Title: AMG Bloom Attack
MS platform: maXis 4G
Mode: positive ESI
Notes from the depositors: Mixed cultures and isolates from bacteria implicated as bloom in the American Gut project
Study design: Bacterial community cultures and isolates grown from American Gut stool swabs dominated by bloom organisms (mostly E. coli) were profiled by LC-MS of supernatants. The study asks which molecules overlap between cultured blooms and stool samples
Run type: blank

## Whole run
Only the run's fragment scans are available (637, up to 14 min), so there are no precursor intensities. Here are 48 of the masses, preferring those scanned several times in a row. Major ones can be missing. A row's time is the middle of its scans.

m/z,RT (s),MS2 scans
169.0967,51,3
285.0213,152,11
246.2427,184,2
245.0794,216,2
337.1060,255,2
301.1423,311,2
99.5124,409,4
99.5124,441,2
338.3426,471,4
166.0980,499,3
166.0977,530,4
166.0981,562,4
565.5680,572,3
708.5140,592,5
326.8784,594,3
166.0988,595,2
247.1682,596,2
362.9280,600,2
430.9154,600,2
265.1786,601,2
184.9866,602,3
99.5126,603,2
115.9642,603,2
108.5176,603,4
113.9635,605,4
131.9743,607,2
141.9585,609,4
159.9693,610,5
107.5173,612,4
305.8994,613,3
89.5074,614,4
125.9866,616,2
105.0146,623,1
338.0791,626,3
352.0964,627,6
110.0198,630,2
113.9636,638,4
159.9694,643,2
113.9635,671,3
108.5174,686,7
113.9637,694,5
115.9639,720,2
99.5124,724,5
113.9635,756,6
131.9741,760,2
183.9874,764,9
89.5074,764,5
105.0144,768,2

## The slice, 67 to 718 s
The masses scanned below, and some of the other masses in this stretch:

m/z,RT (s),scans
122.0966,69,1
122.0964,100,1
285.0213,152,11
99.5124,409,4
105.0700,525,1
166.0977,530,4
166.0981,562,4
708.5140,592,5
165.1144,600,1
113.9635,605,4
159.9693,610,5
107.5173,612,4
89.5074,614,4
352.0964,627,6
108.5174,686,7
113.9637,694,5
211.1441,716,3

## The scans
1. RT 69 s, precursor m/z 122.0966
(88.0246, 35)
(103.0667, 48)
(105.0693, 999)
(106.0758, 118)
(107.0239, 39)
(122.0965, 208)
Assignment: Composition C8H12N+; not identified further. Likely class: Benzene and substituted derivatives.

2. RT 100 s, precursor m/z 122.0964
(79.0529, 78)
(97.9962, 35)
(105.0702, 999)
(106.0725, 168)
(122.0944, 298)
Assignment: Fragment formulas: 105.0702 C8H9+, 79.0529 C6H7+. Composition C8H12N+; not identified further. Likely class: Benzene and substituted derivatives.

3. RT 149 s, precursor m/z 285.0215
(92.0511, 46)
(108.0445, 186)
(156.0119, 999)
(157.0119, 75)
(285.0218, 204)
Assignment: Fragments: 156.0119 C6H6NO2S+, 108.0445 C6H6NO+. Sulfachloropyridazine, Nc1ccc(S(=O)(=O)Nc2ccc(Cl)nn2)cc1; C10H9ClN4O2S, [M+H]+. No standard was run. Likely class: Benzene and substituted derivatives.
Structure candidates for C10H9ClN4O2S [M+H]+, most likely first: Sulfachloropyridazine, Nc1ccc(S(=O)(=O)Nc2ccc(Cl)nn2)cc1 (90%); Sulfaclozine, Nc1ccc(S(=O)(=O)Nc2cncc(Cl)n2)cc1 (4%); none of these (6%)

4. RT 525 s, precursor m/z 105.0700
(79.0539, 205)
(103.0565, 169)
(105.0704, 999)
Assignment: Composition C8H9+; not identified further.
Structure candidates for C8H10O [M+H-H2O]+, most likely first: 1-Phenylethanol, CC(O)c1ccccc1 (29%); 1-ethenylcyclohexa-2,4-dien-1-ol, C=CC1(O)C=CC=CC1 (4%); none of these (67%)

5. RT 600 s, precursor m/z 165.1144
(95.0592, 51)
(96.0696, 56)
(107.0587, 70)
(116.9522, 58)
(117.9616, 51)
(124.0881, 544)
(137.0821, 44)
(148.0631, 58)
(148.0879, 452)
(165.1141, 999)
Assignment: Fragment formulas: 148.0879 C8H10N3+, 124.0881 C6H10N3+. Composition C8H13N4+; not identified further.

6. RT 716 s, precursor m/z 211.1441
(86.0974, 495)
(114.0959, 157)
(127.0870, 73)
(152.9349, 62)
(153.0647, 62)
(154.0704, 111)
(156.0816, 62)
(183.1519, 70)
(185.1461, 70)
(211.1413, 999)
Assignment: Fragments: 153.0647 C7H9N2O2+, 127.0870 C6H11N2O+, 86.0974 C5H12N+. Likely formula C11H18N2O2 ([M+H]+, ion C11H19N2O2+).
Structure candidates for C11H18N2O2 [M+H]+, most likely first: Cyclo(proline-leucine), CC(C)CC1NC(=O)C2CCCN2C1=O (26%); CCCCC1NC(=O)C2CCCN2C1=O (6%); none of these (68%)

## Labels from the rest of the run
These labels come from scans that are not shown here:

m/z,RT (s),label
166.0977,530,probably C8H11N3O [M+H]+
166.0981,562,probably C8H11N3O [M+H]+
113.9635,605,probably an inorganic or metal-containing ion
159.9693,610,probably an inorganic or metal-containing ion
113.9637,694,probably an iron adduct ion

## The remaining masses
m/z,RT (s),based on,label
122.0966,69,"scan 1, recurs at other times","C8H12N+ (perhaps background, or a peak's tail)"
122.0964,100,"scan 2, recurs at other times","C8H12N+ (perhaps background, or a peak's tail)"
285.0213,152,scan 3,"Sulfachloropyridazine, C10H9ClN4O2S [M+H]+, often an added standard"
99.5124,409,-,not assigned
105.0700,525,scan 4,C8H9+
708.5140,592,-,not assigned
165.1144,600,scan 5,C8H13N4+
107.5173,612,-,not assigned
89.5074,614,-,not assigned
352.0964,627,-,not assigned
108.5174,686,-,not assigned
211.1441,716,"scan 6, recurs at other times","probably C11H18N2O2 [M+H]+ (perhaps background, or a peak's tail)"